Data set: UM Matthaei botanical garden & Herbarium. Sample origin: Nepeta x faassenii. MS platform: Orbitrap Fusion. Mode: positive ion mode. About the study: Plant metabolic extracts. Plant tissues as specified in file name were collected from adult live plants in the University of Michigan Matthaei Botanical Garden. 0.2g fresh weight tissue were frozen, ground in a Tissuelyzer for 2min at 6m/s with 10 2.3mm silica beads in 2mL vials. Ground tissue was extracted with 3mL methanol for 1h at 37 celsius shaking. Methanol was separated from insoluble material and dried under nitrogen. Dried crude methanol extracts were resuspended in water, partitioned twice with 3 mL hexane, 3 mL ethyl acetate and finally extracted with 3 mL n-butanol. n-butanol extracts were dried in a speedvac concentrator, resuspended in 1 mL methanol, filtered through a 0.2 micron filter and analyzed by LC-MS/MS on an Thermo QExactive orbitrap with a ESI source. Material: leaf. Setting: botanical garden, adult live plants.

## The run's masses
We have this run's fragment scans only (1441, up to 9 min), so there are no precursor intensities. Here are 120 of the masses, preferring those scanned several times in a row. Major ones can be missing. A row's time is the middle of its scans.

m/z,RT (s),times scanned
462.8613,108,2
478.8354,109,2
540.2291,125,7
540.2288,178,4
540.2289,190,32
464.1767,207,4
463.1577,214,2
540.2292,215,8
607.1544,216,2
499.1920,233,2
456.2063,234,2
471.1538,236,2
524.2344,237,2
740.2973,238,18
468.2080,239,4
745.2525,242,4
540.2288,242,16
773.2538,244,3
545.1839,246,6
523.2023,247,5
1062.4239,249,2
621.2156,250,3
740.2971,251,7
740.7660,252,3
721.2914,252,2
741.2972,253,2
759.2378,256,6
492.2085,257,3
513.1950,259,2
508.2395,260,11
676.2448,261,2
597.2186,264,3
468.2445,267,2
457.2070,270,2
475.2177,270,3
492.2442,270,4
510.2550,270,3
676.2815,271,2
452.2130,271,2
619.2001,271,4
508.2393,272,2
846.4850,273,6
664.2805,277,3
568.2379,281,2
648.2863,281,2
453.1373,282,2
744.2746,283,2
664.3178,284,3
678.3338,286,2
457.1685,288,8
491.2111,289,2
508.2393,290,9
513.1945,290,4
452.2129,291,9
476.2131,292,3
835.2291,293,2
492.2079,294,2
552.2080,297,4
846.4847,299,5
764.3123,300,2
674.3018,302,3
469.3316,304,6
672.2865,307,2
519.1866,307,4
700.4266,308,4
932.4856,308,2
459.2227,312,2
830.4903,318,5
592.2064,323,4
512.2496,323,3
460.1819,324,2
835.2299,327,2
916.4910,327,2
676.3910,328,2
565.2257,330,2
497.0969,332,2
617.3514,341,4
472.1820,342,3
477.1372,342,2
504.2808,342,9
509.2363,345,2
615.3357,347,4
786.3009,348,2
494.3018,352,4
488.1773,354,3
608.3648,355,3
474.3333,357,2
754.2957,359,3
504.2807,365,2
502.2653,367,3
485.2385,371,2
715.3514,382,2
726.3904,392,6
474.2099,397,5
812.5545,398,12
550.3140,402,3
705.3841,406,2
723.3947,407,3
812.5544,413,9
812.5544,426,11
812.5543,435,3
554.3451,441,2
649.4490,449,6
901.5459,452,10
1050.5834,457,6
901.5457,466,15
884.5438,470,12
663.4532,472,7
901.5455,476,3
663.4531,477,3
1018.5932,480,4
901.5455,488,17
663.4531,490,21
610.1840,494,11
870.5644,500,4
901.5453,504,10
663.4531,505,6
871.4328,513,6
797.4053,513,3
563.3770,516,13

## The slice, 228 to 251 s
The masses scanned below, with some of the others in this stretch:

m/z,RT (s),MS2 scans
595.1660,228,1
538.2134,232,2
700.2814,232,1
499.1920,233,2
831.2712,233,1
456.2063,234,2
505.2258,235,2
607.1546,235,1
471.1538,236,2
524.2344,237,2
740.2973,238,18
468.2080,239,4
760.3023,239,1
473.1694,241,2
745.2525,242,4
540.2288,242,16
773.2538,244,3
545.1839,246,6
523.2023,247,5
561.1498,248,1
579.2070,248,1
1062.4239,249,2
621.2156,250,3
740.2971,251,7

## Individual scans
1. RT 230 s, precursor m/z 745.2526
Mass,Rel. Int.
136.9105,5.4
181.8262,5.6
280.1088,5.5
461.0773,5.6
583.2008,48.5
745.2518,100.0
Ion formula probably C31H46NaO19+.
Peak assignments:
- 745.2518: precursor
- 583.2008: C25H36NaO14+
- 280.1088: C18H16O3+•

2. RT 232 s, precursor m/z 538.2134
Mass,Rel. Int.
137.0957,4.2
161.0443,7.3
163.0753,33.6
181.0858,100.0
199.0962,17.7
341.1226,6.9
Ion C22H36NO14+, likely [M+NH4]+ of C22H32O14; structure open. Likely class: Prenol lipids.
Peak assignments:
- 341.1226: C16H21O8+
- 199.0962: C10H15O4+
- 181.0858: C10H13O3+
- 163.0753: C10H11O2+
- 161.0443: C6H9O5+
- 137.0957: C9H13O+

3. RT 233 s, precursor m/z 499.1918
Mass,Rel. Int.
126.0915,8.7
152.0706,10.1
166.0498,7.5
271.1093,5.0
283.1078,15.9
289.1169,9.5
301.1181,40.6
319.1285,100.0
Ion C22H31N2O11+, likely [M+H]+ of C22H30N2O11; structure open.
Peak assignments:
- 319.1285: C16H19N2O5+
- 301.1181: C16H17N2O4+
- 271.1093: C15H15N2O3+
- 166.0498: C8H8NO3+
- 152.0706: C8H10NO2+
- 126.0915: C7H12NO+

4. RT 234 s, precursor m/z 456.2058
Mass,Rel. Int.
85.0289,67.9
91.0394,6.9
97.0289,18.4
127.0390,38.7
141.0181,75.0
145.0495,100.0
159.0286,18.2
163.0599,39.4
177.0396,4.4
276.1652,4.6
Ion C18H34NO12+, likely [M+NH4]+ of C18H30O12; structure open. Likely class: Fatty Acyls.
Peak assignments:
- 177.0396: C6H9O6+
- 163.0599: C6H11O5+
- 159.0286: C6H7O5+
- 145.0495: C6H9O4+
- 141.0181: C6H5O4+
- 127.0390: C6H7O3+
- 97.0289: C5H5O2+
- 91.0394: C3H7O3+
- 85.0289: C4H5O2+

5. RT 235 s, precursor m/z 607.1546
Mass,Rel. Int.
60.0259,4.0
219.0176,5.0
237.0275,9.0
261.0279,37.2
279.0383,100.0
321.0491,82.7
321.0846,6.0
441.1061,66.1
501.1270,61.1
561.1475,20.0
Ion formula probably C26H30NaO15+. The selected precursor is its M+2 isotope peak.

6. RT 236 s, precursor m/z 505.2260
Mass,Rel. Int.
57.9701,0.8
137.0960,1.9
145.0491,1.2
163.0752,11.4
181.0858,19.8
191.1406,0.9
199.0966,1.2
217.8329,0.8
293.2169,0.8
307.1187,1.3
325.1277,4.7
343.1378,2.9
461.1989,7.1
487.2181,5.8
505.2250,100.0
Candidate ion formulas, none certain: C22H34N4NaO8+, score 0.10.

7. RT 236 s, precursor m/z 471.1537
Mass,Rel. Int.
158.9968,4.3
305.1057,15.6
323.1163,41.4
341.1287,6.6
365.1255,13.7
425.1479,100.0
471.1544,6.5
Mass differences fit CH2O2 to 425.1479. Candidate ion formulas, none certain: C19H27N4O8S+, score 0.15.

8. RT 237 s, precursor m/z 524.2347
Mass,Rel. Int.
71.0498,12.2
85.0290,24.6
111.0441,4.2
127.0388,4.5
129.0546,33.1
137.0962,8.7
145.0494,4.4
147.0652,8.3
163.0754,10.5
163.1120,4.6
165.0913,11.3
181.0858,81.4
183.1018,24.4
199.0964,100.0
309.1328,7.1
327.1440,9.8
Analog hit: Teucardoside | CC1=CC(=O)C2(OC3OC(C)C(O)C(O)C3O)C=COC(OC3OC(CO)C(O)C(O)C3O)C12 | [M+NH4]+ | delta +16.0313 | +CH4. Likely C22H34O13, observed as [M+NH4]+. The formula is firmer than the structure.
Peak assignments:
- 327.1440: C16H23O7+
- 199.0964: C10H15O4+
- 181.0858: C10H13O3+
- 163.0754: C10H11O2+
- 147.0652: C6H11O4+
- 145.0494: C6H9O4+
- 129.0546: C6H9O3+
- 127.0388: C6H7O3+
- 111.0441: C6H7O2+
- 85.0290: C4H5O2+
- 71.0498: C4H7O+

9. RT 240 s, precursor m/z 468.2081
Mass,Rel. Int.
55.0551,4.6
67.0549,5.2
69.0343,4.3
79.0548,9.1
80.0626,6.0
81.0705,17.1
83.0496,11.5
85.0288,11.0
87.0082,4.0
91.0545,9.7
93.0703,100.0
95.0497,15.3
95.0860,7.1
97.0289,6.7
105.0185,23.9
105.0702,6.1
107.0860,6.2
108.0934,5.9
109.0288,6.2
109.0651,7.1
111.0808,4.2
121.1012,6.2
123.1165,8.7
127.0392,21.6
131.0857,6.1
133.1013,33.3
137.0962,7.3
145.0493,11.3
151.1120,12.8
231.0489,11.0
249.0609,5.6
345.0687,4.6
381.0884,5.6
Ion C19H34NO12+, likely [M+NH4]+ of C19H30O12; structure open.
Peak assignments:
- 249.0609: C9H13O8+
- 151.1120: C10H15O+
- 145.0493: C6H9O4+
- 137.0962: C9H13O+
- 133.1013: C10H13+
- 131.0857: C10H11+
- 127.0392: C6H7O3+
- 123.1165: C9H15+
- 121.1012: C9H13+
- 111.0808: C7H11O+
- 109.0651: C7H9O+
- 109.0288: C6H5O2+
- 107.0860: C8H11+
- 105.0702: C8H9+
- 105.0185: C3H5O4+
- 97.0289: C5H5O2+
- 95.0860: C7H11+
- 95.0497: C6H7O+
- 93.0703: C7H9+
- 91.0545: C7H7+
- 87.0082: C3H3O3+
- 85.0288: C4H5O2+
- 83.0496: C5H7O+
- 81.0705: C6H9+
- 79.0548: C6H7+
- 69.0343: C4H5O+
- 67.0549: C5H7+
- 55.0551: C4H7+

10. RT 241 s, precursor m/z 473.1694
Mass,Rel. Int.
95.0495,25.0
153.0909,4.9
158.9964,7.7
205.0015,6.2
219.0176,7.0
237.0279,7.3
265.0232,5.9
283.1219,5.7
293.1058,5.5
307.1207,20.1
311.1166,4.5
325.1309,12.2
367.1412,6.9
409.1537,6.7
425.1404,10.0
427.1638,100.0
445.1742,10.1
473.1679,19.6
Mass differences fit CO to 445.1742, CH2O2 to 427.1638. Fragments with one fitting formula: 95.0495 C6H7O+. Candidate ion formulas, none certain: C19H29N4O8S+, score 0.12.

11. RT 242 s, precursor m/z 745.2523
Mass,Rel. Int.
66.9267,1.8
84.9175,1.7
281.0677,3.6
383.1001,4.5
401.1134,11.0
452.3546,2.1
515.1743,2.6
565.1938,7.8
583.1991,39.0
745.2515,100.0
Ion C31H46NaO19+, likely [M+Na]+ of C31H46O19; structure open. This ion alone may not settle the call.
Peak assignments:
- 745.2515: precursor
- 583.1991: C25H36NaO14+
- 565.1938: C18H38NaO18+

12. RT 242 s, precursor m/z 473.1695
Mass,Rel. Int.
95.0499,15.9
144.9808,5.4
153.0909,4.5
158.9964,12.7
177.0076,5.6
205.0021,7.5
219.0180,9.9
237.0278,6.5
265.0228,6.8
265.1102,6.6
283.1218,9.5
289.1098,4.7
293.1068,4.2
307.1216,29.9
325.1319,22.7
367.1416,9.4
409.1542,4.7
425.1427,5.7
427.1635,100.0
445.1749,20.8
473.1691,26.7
Reads as metal adduct ion.

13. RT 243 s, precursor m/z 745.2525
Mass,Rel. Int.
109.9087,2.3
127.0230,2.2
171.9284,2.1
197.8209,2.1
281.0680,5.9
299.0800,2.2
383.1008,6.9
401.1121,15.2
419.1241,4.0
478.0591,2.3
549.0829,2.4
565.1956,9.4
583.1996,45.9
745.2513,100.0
Ion C31H46NaO19+, likely [M+Na]+ of C31H46O19; structure open. This ion alone may not settle the call.
Peak assignments:
- 745.2513: precursor
- 583.1996: C25H36NaO14+

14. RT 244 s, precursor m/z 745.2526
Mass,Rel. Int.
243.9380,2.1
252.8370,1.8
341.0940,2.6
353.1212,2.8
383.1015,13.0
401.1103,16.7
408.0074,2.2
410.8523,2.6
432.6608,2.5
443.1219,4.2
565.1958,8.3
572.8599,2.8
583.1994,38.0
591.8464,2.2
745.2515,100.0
Ion C31H46NaO19+, likely [M+Na]+ of C31H46O19; structure open. This ion alone may not settle the call.
Peak assignments:
- 745.2515: precursor
- 583.1994: C25H36NaO14+
- 401.1103: C17H21O11+
- 353.1212: C15H22NaO8+

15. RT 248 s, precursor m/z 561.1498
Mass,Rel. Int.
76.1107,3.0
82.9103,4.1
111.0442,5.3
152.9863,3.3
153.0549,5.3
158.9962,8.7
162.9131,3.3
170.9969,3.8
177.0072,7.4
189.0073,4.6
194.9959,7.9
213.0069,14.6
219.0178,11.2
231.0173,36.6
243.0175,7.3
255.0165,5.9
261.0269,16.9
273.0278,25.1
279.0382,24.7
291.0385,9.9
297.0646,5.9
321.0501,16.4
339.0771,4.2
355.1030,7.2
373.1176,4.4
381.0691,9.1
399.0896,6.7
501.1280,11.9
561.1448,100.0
Mass differences fit C2H4O2 to 501.1280. Fragments with one fitting formula: 153.0549 C8H9O3+, 111.0442 C6H7O2+. Candidate ion formulas, none certain: C21H29N4O12S+, score 0.23.

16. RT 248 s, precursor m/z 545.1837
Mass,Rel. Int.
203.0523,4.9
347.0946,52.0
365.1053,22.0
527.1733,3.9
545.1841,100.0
Ion C22H34NaO14+, likely [M+Na]+ of C22H34O14; structure open.
Candidates for C22H34O14 [M+Na]+, with the chance of each:
- CC1CCC2C(C(=O)O)=COC(OC3OC(COC4OC(CO)C(O)C(O)C4O)C(O)C(O)C3O)C12, p=0.25
- CC1CCC2C(C(=O)O)=COC(OC3OC(CO)C(O)C(OC4OC(CO)C(O)C(O)C4O)C3O)C12 (in silico), p=0.04
- none of these, p=0.71
Peak assignments:
- 545.1841: precursor
- 527.1733: C22H32NaO13+ loss of H2O
- 365.1053: C12H22NaO11+
- 347.0946: C12H20NaO10+
- 203.0523: C6H12NaO6+

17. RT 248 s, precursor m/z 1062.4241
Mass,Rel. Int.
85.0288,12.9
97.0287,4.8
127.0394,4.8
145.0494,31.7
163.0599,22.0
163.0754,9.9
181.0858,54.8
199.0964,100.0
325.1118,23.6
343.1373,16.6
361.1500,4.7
Ion C44H72NO28+, likely [2M+NH4]+ of C22H34O14; structure open. Likely class: Prenol lipids. This ion alone may not settle the call.
Peak assignments:
- 361.1500: C16H25O9+
- 343.1373: C16H23O8+
- 325.1118: C12H21O10+
- 199.0964: C10H15O4+
- 181.0858: C10H13O3+
- 163.0754: C10H11O2+
- 163.0599: C6H11O5+
- 145.0494: C6H9O4+
- 127.0394: C6H7O3+
- 97.0287: C5H5O2+
- 85.0288: C4H5O2+

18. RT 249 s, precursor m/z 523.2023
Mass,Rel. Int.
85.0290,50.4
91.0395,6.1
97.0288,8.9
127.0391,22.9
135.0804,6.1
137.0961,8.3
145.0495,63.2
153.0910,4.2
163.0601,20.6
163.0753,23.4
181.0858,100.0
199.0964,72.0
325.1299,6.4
Appears at about the same time as scan 16, and together they fit one molecule, C22H34O14, as [M+Na]+ there and [M+H]+ here. That would make the ion C22H35O14+.
Peak assignments:
- 325.1299: C16H21O7+
- 199.0964: C10H15O4+
- 181.0858: C10H13O3+
- 163.0753: C10H11O2+
- 163.0601: C6H11O5+
- 153.0910: C9H13O2+
- 145.0495: C6H9O4+
- 137.0961: C9H13O+
- 135.0804: C9H11O+
- 127.0391: C6H7O3+
- 97.0288: C5H5O2+
- 91.0395: C3H7O3+
- 85.0290: C4H5O2+

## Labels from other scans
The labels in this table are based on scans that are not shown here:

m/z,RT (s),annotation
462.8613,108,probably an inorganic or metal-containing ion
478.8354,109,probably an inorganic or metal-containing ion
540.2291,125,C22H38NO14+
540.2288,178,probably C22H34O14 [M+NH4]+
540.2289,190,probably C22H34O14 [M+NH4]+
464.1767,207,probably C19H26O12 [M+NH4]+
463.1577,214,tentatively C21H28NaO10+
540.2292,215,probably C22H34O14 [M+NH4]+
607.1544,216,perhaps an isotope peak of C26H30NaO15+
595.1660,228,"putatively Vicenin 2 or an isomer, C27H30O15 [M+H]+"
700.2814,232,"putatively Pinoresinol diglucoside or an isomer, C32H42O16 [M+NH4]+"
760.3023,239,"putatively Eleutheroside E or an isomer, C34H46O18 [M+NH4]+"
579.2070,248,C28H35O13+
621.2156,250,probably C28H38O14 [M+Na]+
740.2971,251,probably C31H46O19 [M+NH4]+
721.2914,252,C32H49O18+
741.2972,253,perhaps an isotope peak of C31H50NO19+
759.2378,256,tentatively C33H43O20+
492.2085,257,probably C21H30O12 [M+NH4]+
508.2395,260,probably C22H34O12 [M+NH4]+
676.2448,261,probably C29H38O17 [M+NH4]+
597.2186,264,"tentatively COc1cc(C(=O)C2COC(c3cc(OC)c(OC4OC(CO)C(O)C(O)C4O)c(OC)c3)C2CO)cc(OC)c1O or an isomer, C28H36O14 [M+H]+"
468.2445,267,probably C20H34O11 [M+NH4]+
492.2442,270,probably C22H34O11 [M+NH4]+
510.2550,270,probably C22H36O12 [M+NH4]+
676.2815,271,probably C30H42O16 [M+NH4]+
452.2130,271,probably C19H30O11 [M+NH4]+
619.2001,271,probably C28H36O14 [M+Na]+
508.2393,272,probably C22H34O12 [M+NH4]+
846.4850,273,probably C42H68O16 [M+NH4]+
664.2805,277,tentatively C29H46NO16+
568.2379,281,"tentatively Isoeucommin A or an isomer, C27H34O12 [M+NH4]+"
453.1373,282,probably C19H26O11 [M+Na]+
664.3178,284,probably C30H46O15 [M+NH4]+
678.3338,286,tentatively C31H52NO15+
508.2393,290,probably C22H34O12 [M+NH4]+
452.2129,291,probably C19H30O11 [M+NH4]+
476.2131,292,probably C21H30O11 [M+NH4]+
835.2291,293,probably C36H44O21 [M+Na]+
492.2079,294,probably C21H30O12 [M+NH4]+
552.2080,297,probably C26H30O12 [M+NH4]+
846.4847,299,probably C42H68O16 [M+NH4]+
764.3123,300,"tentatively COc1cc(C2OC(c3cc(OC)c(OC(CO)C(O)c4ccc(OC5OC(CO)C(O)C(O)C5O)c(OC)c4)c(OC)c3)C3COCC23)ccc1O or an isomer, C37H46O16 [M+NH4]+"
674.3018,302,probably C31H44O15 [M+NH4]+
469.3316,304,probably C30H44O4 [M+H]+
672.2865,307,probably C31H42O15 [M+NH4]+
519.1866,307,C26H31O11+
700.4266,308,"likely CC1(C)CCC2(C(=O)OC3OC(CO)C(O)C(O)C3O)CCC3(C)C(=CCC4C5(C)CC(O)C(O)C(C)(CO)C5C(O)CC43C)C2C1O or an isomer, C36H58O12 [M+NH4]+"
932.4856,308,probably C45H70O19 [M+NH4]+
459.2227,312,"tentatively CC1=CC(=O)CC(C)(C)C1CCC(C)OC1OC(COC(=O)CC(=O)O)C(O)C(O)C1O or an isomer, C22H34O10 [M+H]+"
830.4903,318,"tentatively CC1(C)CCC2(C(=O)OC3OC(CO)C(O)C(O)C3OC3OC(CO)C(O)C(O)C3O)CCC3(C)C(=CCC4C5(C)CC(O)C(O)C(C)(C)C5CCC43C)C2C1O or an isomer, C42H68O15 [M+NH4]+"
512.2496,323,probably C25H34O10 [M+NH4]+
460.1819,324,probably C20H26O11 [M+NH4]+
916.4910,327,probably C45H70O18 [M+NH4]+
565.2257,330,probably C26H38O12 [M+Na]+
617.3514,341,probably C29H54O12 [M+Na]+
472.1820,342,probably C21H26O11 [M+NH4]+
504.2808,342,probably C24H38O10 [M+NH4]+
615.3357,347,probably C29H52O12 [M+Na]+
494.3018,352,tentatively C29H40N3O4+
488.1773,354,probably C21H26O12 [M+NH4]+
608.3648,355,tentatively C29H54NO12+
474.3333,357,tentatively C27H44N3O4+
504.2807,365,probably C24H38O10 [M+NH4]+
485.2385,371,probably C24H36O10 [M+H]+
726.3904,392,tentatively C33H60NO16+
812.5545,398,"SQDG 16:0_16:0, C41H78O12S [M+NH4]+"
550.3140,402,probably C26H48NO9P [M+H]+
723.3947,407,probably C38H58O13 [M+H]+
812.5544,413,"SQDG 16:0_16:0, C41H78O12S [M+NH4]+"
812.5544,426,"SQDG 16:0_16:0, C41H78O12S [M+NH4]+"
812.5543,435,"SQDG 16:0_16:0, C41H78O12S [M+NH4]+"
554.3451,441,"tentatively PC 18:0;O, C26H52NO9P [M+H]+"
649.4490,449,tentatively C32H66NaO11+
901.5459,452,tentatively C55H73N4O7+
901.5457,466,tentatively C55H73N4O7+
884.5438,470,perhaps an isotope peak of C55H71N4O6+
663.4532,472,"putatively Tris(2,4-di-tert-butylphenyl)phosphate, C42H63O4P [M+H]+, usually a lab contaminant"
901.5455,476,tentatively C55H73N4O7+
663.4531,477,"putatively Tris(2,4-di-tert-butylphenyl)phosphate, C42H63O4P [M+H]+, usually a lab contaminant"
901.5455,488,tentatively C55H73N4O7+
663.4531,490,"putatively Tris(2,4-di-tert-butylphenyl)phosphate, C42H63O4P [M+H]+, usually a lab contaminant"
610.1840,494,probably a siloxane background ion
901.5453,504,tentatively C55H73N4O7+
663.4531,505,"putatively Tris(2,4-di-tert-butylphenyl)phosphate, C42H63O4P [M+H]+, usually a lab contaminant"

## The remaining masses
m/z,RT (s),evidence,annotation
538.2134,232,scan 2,probably C22H32O14 [M+NH4]+
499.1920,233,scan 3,probably C22H30N2O11 [M+H]+
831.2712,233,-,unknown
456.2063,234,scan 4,probably C18H30O12 [M+NH4]+
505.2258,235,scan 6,unknown
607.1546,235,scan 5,perhaps an isotope peak of C26H30NaO15+
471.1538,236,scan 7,unknown
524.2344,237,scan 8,probably C22H34O13 [M+NH4]+
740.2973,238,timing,probably [M+NH4]+ of the molecule that gives 745.2525 (C31H46O19)
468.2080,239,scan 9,probably C19H30O12 [M+NH4]+
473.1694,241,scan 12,probably a metal adduct ion
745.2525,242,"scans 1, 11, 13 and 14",probably C31H46O19 [M+Na]+
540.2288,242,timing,probably [M+NH4]+ of the molecule that gives 545.1839 (C22H34O14)
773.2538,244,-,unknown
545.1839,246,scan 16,probably C22H34O14 [M+Na]+
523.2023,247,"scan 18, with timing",probably [M+H]+ of the molecule that gives 545.1839 (C22H34O14)
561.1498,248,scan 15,unknown
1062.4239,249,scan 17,probably C22H34O14 [2M+NH4]+
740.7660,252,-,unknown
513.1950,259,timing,probably [M+Na]+ of the molecule that gives 508.2395 (C22H34O12)
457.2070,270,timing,probably [M+H-2H2O]+ of the molecule that gives 510.2550 (C22H36O12)
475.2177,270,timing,probably [M+H-H2O]+ of the molecule that gives 510.2550 (C22H36O12)
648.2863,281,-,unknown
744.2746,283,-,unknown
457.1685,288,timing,probably [M+Na]+ of the molecule that gives 452.2129 (C19H30O11)
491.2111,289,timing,probably [M+H]+ of the molecule that gives 508.2393 (C22H34O12)
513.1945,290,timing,probably [M+Na]+ of the molecule that gives 508.2393 (C22H34O12)
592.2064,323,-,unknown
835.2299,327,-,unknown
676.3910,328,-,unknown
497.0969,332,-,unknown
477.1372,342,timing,probably [M+Na]+ of the molecule that gives 472.1820 (C21H26O11)
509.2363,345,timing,probably [M+Na]+ of the molecule that gives 504.2808 (C24H38O10)
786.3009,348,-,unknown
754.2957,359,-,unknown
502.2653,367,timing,probably [M+NH4]+ of the molecule that gives 485.2385 (C24H36O10)
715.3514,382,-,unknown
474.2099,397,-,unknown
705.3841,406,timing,probably [M+H-H2O]+ of the molecule that gives 723.3947 (C38H58O13)
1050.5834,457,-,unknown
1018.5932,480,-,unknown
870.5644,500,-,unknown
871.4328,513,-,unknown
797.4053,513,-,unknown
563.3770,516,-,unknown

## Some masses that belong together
- At 242 s, 2 masses probably come from one molecule, C31H46O19: 745.2525 [M+Na]+ and 740.2973 [M+NH4]+.
- At 246 s, 3 masses probably come from one molecule, C22H34O14: 545.1839 [M+Na]+, 523.2023 [M+H]+ and 540.2288 [M+NH4]+.
- At 260 s, 2 masses probably come from one molecule, C22H34O12: 508.2395 [M+NH4]+ and 513.1950 [M+Na]+.
- At 270 s, 3 masses probably come from one molecule, C22H36O12: 510.2550 [M+NH4]+, 475.2177 [M+H-H2O]+ and 457.2070 [M+H-2H2O]+.
- At 290 s, 3 masses probably come from one molecule, C22H34O12: 508.2393 [M+NH4]+, 491.2111 [M+H]+ and 513.1945 [M+Na]+.
- At 291 s, 2 masses probably come from one molecule, C19H30O11: 452.2129 [M+NH4]+ and 457.1685 [M+Na]+.
- At 342 s, 2 masses probably come from one molecule, C21H26O11: 472.1820 [M+NH4]+ and 477.1372 [M+Na]+.
- At 342 s, 2 masses probably come from one molecule, C24H38O10: 504.2808 [M+NH4]+ and 509.2363 [M+Na]+.
- At 371 s, 2 masses probably come from one molecule, C24H36O10: 485.2385 [M+H]+ and 502.2653 [M+NH4]+.
- At 407 s, 2 masses probably come from one molecule, C38H58O13: 723.3947 [M+H]+ and 705.3841 [M+H-H2O]+.